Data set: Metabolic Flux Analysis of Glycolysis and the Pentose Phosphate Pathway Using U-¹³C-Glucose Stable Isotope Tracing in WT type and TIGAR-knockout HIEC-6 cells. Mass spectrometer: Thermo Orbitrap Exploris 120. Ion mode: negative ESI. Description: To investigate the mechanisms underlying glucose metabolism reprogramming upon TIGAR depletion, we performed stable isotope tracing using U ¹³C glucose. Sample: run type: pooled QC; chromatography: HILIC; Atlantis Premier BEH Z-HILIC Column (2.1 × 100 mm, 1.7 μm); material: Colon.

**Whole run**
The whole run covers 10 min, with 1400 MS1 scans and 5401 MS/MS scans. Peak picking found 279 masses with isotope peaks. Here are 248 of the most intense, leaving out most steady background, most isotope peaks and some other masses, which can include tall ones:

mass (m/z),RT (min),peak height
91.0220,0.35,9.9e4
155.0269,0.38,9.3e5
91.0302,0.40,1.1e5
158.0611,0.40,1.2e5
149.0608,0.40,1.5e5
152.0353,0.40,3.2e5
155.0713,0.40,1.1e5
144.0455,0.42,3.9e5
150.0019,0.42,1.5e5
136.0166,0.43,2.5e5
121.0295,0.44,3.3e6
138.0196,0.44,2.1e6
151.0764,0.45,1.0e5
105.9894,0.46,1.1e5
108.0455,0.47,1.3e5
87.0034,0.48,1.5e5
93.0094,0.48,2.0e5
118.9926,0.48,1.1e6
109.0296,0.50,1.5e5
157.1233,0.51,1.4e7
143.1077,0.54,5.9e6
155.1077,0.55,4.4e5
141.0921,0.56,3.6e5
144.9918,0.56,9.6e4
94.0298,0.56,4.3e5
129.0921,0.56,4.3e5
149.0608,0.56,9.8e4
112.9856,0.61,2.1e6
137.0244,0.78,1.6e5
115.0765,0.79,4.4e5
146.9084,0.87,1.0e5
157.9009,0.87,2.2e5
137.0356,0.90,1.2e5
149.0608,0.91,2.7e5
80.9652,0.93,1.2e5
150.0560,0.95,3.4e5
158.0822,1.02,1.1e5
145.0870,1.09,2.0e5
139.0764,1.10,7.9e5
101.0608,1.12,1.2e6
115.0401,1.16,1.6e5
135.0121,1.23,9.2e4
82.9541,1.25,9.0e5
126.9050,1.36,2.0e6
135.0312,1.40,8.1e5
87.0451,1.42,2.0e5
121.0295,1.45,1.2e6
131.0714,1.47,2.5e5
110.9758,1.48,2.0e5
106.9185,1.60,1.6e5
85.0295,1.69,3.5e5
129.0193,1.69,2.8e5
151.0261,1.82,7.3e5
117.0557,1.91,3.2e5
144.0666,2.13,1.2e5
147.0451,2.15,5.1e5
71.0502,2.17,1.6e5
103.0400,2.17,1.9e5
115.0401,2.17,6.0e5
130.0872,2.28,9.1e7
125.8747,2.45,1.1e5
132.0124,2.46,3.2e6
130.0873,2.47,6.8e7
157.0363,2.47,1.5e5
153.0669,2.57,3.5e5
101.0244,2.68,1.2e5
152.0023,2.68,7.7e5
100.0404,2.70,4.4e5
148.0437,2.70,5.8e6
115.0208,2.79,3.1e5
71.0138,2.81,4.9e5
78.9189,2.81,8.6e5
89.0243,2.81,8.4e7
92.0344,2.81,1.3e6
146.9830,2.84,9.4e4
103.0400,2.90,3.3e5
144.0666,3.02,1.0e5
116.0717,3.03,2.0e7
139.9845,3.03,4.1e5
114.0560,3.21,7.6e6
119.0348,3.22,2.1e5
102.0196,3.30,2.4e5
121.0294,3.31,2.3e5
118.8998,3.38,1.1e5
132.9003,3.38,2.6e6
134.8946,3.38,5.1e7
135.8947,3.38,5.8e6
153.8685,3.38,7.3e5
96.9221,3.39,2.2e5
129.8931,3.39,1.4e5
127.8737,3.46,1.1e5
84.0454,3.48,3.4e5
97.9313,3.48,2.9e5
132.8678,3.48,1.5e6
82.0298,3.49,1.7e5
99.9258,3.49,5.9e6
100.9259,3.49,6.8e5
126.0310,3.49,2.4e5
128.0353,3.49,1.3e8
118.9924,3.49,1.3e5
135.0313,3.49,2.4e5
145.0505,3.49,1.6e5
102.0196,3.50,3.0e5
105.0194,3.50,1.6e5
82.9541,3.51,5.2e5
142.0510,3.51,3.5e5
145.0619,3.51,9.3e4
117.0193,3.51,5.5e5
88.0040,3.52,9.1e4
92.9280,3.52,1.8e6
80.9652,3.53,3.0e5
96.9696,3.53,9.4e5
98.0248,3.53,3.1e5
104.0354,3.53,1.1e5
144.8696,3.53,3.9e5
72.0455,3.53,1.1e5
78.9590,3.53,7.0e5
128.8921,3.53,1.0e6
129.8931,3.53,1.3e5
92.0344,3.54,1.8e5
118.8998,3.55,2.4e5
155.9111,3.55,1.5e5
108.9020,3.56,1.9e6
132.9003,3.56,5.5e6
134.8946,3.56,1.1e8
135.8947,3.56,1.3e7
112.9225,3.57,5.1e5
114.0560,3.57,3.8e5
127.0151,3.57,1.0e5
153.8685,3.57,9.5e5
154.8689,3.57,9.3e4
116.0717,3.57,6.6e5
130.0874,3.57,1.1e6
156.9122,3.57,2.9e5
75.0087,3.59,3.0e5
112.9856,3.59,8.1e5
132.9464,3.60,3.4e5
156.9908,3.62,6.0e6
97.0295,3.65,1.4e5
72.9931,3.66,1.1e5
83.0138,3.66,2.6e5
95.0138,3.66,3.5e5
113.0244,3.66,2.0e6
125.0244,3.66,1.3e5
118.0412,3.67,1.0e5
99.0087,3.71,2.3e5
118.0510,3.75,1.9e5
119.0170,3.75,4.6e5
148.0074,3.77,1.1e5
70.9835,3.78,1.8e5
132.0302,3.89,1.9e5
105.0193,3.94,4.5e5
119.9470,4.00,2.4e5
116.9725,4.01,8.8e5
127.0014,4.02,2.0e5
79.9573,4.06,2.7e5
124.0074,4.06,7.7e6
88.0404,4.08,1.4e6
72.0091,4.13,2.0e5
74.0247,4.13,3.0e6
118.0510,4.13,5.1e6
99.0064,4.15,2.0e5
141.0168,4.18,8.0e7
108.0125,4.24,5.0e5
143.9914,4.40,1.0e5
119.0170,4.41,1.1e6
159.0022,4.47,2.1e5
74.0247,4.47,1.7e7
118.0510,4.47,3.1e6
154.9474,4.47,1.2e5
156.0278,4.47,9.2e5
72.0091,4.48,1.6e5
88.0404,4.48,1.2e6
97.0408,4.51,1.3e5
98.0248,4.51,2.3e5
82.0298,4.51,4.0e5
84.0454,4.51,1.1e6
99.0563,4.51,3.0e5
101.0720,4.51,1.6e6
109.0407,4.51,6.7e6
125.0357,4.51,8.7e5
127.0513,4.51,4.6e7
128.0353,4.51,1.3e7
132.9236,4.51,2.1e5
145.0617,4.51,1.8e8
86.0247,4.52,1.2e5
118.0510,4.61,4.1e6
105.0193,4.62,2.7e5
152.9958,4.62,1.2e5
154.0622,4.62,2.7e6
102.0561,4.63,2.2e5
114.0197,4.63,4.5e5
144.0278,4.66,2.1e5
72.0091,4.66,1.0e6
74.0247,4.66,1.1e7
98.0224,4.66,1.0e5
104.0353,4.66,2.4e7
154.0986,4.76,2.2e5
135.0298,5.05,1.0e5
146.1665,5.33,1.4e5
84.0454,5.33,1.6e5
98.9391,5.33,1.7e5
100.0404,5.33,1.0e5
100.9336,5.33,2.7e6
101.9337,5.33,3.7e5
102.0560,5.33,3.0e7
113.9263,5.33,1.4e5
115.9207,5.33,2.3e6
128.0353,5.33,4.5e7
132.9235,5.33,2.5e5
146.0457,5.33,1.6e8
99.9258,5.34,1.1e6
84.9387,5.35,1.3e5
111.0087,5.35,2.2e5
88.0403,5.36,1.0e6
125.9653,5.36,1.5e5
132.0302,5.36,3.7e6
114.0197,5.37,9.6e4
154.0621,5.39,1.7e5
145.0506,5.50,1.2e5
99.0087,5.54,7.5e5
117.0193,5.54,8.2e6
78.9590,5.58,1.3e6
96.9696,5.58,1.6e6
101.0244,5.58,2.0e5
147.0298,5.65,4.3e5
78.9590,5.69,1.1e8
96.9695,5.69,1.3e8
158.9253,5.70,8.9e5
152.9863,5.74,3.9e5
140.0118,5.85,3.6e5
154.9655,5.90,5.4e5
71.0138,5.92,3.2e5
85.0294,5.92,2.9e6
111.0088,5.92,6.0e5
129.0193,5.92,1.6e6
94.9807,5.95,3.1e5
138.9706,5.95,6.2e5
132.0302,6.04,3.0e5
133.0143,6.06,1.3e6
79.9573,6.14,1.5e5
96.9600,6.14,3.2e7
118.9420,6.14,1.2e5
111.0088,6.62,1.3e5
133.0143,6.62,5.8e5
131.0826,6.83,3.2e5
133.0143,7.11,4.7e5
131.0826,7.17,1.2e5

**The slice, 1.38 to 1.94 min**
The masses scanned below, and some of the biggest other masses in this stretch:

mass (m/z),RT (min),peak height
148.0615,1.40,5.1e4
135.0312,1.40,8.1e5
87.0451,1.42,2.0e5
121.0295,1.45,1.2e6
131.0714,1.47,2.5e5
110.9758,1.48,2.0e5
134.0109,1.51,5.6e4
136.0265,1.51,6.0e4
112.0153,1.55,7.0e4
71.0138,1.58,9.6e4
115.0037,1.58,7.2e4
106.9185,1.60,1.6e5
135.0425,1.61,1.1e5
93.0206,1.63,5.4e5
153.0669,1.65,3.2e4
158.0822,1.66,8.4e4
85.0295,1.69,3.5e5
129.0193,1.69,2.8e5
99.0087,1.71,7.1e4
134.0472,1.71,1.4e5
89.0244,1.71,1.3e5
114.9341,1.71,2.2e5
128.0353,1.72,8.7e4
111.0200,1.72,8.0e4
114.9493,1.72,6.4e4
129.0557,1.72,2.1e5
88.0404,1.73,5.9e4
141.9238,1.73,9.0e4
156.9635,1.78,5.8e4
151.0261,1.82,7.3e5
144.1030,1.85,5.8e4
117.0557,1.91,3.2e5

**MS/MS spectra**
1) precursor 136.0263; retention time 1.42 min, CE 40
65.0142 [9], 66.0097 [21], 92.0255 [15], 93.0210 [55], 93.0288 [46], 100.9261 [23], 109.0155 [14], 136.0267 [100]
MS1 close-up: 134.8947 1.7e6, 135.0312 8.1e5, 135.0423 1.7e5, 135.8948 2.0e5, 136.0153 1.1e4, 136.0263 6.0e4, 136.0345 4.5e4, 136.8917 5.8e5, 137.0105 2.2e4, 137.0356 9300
C4H2N5O-; most likely C4H3N5O as [M-H]-. No structure assigned. This scan alone may not settle the call. The spectrum may be mixed.
Peaks:
  136.0267: precursor
  65.0142: C3HN2-

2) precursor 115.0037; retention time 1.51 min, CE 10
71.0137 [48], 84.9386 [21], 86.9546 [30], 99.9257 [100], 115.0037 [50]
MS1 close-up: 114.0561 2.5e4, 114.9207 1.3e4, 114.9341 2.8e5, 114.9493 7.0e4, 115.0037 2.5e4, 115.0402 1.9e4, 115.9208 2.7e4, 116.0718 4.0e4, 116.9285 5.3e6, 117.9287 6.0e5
C4H3O4-; most likely C4H4O4 as [M-H]-. No structure assigned. The spectrum may be mixed.

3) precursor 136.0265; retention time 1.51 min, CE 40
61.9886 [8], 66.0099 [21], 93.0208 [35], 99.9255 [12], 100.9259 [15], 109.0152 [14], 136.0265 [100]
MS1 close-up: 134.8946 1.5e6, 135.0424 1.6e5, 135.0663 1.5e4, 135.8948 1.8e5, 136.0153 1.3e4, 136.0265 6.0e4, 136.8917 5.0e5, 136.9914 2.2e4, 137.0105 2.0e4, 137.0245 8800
The ion is C4H2N5O-.

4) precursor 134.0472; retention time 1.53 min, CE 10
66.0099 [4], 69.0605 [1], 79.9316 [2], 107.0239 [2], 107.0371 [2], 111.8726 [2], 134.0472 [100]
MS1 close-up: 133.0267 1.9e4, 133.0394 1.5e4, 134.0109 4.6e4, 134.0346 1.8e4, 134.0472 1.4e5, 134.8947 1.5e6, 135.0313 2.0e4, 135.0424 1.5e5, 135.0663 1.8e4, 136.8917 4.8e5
The ion is C5H4N5-.
Peaks:
  134.0472: precursor
  107.0371: C4H3N4-

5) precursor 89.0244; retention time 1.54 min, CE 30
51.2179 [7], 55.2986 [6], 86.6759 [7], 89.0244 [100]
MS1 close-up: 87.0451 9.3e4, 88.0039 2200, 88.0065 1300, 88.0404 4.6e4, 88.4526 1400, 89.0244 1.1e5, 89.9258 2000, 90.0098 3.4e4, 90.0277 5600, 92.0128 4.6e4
Ion formula probably C3H5O3-. This ion alone may not settle the call.

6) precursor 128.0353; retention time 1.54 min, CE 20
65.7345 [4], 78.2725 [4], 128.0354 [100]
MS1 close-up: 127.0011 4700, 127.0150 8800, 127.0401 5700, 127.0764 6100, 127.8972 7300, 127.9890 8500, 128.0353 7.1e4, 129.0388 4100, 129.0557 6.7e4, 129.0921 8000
The ion is C5H6NO3-. This scan alone may not settle the call.

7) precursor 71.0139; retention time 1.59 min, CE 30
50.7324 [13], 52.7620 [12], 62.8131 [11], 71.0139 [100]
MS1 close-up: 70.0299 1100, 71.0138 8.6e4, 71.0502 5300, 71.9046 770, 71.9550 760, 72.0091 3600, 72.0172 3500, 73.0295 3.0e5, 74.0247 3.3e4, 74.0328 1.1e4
Ion formula probably C3H3O2-. This scan alone may not settle the call.

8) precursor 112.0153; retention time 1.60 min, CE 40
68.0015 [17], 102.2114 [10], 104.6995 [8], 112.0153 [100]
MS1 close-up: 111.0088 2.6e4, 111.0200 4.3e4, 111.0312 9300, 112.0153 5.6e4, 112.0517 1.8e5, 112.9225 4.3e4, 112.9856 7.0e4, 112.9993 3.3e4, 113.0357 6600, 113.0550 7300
The ion is C3H2N3O2-. This scan alone may not settle the call. The spectrum may be mixed.

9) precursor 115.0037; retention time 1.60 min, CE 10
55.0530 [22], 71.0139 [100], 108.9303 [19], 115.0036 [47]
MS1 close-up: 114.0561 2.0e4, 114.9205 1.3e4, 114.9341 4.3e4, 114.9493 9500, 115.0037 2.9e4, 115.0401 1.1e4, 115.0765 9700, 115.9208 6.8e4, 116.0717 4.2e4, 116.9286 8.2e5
C4H3O4-; most likely C4H4O4 as [M-H]-. No structure assigned.
Candidates for C4H4O4 [M-H]-, with the chance of each:
  0.43 Fumaric acid, O=C(O)C=CC(=O)O
  0.09 2-oxooxetane-3-carboxylic acid, O=C(O)C1COC1=O
  0.05 3-hydroxy-4-oxobut-2-enoic acid, O=CC(O)=CC(=O)O
  0.43 other
Peaks:
  115.0036: precursor
  71.0139: C3H3O2-

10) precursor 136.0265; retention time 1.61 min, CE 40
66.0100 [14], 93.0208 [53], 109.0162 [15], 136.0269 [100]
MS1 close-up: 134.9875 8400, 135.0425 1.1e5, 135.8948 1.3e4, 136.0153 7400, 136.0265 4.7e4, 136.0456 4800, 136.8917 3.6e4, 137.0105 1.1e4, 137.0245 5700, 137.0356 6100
C4H2N5O-; most likely C4H3N5O as [M-H]-. No structure assigned.

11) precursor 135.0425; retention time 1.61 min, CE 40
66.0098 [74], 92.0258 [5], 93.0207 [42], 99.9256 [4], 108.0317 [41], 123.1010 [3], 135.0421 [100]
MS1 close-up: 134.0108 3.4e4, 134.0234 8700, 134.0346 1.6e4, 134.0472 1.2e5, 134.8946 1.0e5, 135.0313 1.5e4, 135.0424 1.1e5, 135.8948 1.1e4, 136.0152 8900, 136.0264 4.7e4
C4H3N6-; most likely C4H4N6 as [M-H]-. No structure assigned.
Candidates for C4H4N6 [M-H]-, with the chance of each:
  0.08 [1,2,4]triazolo[1,5-a][1,3,5]triazin-7-amine, Nc1ncnc2ncnn12
  0.04 4,6-diamino-1,3,5-triazine-2-carbonitrile, N#Cc1nc(N)nc(N)n1
  0.88 other

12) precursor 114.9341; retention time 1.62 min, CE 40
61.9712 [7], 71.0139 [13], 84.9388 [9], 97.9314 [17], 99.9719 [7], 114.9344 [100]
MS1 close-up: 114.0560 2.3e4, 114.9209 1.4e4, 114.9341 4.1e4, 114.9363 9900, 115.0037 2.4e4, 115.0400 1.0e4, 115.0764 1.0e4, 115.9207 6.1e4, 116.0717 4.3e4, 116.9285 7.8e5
Reads as inorganic or metal-containing ion. The spectrum may be mixed.

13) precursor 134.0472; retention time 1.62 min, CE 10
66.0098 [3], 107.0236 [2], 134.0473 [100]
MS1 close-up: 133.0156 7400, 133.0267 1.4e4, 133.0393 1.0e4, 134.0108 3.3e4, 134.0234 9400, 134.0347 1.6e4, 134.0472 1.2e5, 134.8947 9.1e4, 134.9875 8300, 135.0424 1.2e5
The ion is C5H4N5-.

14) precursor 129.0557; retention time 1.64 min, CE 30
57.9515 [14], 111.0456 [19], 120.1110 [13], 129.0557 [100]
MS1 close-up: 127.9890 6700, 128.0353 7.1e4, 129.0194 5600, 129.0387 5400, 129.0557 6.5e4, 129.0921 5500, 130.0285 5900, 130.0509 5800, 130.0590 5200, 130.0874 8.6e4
The ion is C6H9O3-.

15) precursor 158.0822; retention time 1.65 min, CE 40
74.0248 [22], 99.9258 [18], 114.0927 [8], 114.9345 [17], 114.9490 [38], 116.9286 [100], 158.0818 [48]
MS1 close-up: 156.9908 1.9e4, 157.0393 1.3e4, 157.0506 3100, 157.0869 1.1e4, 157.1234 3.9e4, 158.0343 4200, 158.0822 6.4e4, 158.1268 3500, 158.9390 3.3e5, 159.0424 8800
Ion formula probably C7H12NO3-. This spectrum alone may not be enough to confirm it. Much of the strong signal is not assigned to this ion.

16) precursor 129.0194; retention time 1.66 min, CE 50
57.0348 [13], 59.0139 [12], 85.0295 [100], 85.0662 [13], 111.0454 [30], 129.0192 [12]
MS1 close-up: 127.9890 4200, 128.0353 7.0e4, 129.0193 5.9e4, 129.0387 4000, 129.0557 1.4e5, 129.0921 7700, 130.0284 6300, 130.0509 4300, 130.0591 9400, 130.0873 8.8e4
The ion is C5H5O4-.
Peaks:
  129.0192: precursor
  85.0295: C4H5O2-
  59.0139: C2H3O2-
  57.0348: C3H5O-

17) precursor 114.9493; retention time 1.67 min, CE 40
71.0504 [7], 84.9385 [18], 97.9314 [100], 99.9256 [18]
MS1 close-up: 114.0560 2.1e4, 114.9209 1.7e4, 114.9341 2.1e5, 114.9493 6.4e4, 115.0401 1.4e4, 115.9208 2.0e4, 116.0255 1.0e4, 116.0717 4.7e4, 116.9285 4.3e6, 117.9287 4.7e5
Reads as inorganic or metal-containing ion. The spectrum may be mixed.

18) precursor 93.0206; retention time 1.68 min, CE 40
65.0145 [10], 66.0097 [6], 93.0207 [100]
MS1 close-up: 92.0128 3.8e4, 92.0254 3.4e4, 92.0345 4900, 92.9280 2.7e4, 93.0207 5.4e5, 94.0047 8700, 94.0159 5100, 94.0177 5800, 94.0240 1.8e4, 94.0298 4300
C3HN4-; most likely C3H2N4 as [M-H]-. No structure assigned.

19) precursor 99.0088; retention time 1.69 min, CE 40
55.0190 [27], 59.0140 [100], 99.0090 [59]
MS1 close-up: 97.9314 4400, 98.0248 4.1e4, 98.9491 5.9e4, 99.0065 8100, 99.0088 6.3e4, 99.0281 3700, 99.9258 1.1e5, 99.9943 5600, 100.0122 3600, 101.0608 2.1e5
C4H3O3-; most likely C4H4O3 as [M-H]-. No structure assigned.
Candidates for C4H4O3 [M-H]-, with the chance of each:
  0.15 Succinic anhydride, O=C1CCC(=O)O1
  0.85 other
Peaks:
  99.0090: precursor
  55.0190: C3H3O-

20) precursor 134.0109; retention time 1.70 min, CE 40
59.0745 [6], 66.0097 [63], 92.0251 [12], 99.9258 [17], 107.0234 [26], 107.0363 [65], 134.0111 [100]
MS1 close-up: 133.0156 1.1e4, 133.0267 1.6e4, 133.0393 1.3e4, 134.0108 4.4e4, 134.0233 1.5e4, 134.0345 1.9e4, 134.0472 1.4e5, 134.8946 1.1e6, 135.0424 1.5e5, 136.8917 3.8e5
No confident match or formula. The spectrum may be mixed.

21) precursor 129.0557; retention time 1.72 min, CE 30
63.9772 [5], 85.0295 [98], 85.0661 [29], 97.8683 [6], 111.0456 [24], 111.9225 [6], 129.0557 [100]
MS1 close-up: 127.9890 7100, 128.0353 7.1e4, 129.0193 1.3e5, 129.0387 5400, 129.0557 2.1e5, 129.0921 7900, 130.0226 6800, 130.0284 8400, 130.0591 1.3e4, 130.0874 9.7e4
The ion is C6H9O3-.
Peaks:
  129.0557: precursor
  111.0456: C6H7O2-
  85.0661: C5H9O-
  85.0295: C4H5O2-

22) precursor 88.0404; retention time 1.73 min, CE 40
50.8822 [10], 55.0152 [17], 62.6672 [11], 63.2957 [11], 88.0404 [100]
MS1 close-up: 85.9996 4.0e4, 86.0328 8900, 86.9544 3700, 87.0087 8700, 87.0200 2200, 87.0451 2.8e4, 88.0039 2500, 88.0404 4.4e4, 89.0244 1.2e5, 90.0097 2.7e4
Ion formula probably C3H6NO2-. This scan alone may not settle the call.

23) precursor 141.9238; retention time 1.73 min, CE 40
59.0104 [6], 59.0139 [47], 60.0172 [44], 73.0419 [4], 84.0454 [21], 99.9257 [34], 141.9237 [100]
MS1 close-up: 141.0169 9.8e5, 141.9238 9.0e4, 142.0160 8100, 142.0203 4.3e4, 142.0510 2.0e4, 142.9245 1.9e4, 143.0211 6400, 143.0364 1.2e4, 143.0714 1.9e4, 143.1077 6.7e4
Not annotated.

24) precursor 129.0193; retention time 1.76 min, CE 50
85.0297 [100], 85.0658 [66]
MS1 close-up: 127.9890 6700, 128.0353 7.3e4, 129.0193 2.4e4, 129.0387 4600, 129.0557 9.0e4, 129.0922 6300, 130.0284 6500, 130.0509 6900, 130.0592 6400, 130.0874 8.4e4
The ion is C5H5O4-. This scan alone may not settle the call. The spectrum may be mixed.
Peaks:
  85.0297: C4H5O2-

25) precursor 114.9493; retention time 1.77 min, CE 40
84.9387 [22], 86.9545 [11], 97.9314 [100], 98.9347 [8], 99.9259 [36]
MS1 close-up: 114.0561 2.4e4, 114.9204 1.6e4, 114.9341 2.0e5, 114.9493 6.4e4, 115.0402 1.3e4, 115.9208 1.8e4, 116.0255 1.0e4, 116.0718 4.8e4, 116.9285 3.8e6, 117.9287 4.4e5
Reads as inorganic or metal-containing ion. The spectrum may be mixed.

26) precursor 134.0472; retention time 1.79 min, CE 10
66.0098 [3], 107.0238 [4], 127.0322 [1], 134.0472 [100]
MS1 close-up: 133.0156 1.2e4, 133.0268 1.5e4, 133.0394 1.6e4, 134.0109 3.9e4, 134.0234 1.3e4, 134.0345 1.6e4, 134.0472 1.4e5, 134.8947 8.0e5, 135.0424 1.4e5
The ion is C5H4N5-.

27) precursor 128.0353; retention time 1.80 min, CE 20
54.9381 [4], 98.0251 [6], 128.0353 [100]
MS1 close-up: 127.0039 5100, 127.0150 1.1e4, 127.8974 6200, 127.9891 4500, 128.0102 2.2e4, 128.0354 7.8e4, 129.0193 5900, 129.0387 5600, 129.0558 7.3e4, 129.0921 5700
The ion is C5H6NO3-. Possibly formed in the source.
Peaks:
  128.0353: precursor
  98.0251: C4H4NO2-

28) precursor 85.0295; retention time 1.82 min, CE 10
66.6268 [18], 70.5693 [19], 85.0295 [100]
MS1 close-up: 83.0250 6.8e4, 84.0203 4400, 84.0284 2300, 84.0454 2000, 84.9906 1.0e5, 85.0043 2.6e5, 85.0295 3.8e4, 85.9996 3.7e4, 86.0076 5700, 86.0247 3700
Ion formula probably C4H5O2-. Possibly formed in the source. The spectrum may be mixed.

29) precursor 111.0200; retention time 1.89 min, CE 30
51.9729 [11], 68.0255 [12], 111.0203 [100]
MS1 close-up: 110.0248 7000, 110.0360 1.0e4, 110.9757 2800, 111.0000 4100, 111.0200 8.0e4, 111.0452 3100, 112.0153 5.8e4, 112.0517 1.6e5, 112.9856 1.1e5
The ion is C4H3N2O2-. This scan alone may not settle the call.

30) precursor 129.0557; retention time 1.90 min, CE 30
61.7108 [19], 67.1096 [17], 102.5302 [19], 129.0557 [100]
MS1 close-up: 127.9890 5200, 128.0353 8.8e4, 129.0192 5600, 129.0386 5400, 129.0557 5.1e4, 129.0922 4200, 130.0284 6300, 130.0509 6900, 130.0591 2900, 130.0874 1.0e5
The ion is C6H9O3-. This scan alone may not settle the call.

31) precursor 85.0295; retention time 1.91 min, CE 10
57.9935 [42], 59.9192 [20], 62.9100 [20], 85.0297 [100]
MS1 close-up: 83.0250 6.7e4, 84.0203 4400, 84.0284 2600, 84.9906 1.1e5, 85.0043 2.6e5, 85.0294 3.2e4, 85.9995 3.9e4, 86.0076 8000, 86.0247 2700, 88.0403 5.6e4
Ion formula probably C4H5O2-. The spectrum may be mixed.

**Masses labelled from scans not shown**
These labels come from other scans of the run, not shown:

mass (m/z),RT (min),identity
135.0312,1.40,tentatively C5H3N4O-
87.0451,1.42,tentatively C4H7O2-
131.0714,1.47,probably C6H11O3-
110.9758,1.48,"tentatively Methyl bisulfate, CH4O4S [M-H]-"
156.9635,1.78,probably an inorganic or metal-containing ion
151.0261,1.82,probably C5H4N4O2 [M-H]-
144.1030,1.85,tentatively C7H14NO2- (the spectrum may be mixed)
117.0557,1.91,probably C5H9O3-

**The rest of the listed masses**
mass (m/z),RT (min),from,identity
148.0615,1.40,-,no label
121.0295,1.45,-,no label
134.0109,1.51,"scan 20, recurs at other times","no label (perhaps background, or a peak's tail)"
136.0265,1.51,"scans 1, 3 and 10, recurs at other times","probably C4H3N5O [M-H]- (the spectrum may be mixed) (perhaps background, or a peak's tail)"
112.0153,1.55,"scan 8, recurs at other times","probably C3H2N3O2- (the spectrum may be mixed) (perhaps background, or a peak's tail)"
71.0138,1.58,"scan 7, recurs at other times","tentatively C3H3O2- (perhaps background, or a peak's tail)"
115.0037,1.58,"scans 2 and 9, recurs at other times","probably C4H4O4 [M-H]- (the spectrum may be mixed) (perhaps background, or a peak's tail)"
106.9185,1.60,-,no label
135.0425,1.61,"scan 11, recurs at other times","probably C4H4N6 [M-H]- (perhaps background, or a peak's tail)"
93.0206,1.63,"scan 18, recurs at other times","probably C3H2N4 [M-H]- (perhaps background, or a peak's tail)"
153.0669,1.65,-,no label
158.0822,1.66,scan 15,tentatively C7H12NO3- (the spectrum may be mixed)
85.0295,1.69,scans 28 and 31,tentatively C4H5O2- (the spectrum may be mixed)
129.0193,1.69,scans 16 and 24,C5H5O4-
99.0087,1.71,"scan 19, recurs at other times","probably C4H4O3 [M-H]- (perhaps background, or a peak's tail)"
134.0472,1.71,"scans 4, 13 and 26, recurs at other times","C5H4N5- (perhaps background, or a peak's tail)"
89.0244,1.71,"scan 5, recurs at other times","tentatively C3H5O3- (perhaps background, or a peak's tail)"
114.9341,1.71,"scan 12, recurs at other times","probably an inorganic or metal-containing ion (perhaps background, or a peak's tail)"
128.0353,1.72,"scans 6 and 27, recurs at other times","probably C5H6NO3- (perhaps background, or a peak's tail)"
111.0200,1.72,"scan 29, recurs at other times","probably C4H3N2O2- (perhaps background, or a peak's tail)"
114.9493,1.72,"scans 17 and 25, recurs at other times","probably an inorganic or metal-containing ion (perhaps background, or a peak's tail)"
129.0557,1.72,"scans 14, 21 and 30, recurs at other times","probably C6H9O3- (perhaps background, or a peak's tail)"
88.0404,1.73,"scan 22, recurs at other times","tentatively C3H6NO2- (perhaps background, or a peak's tail)"
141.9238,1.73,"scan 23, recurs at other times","no label (perhaps background, or a peak's tail)"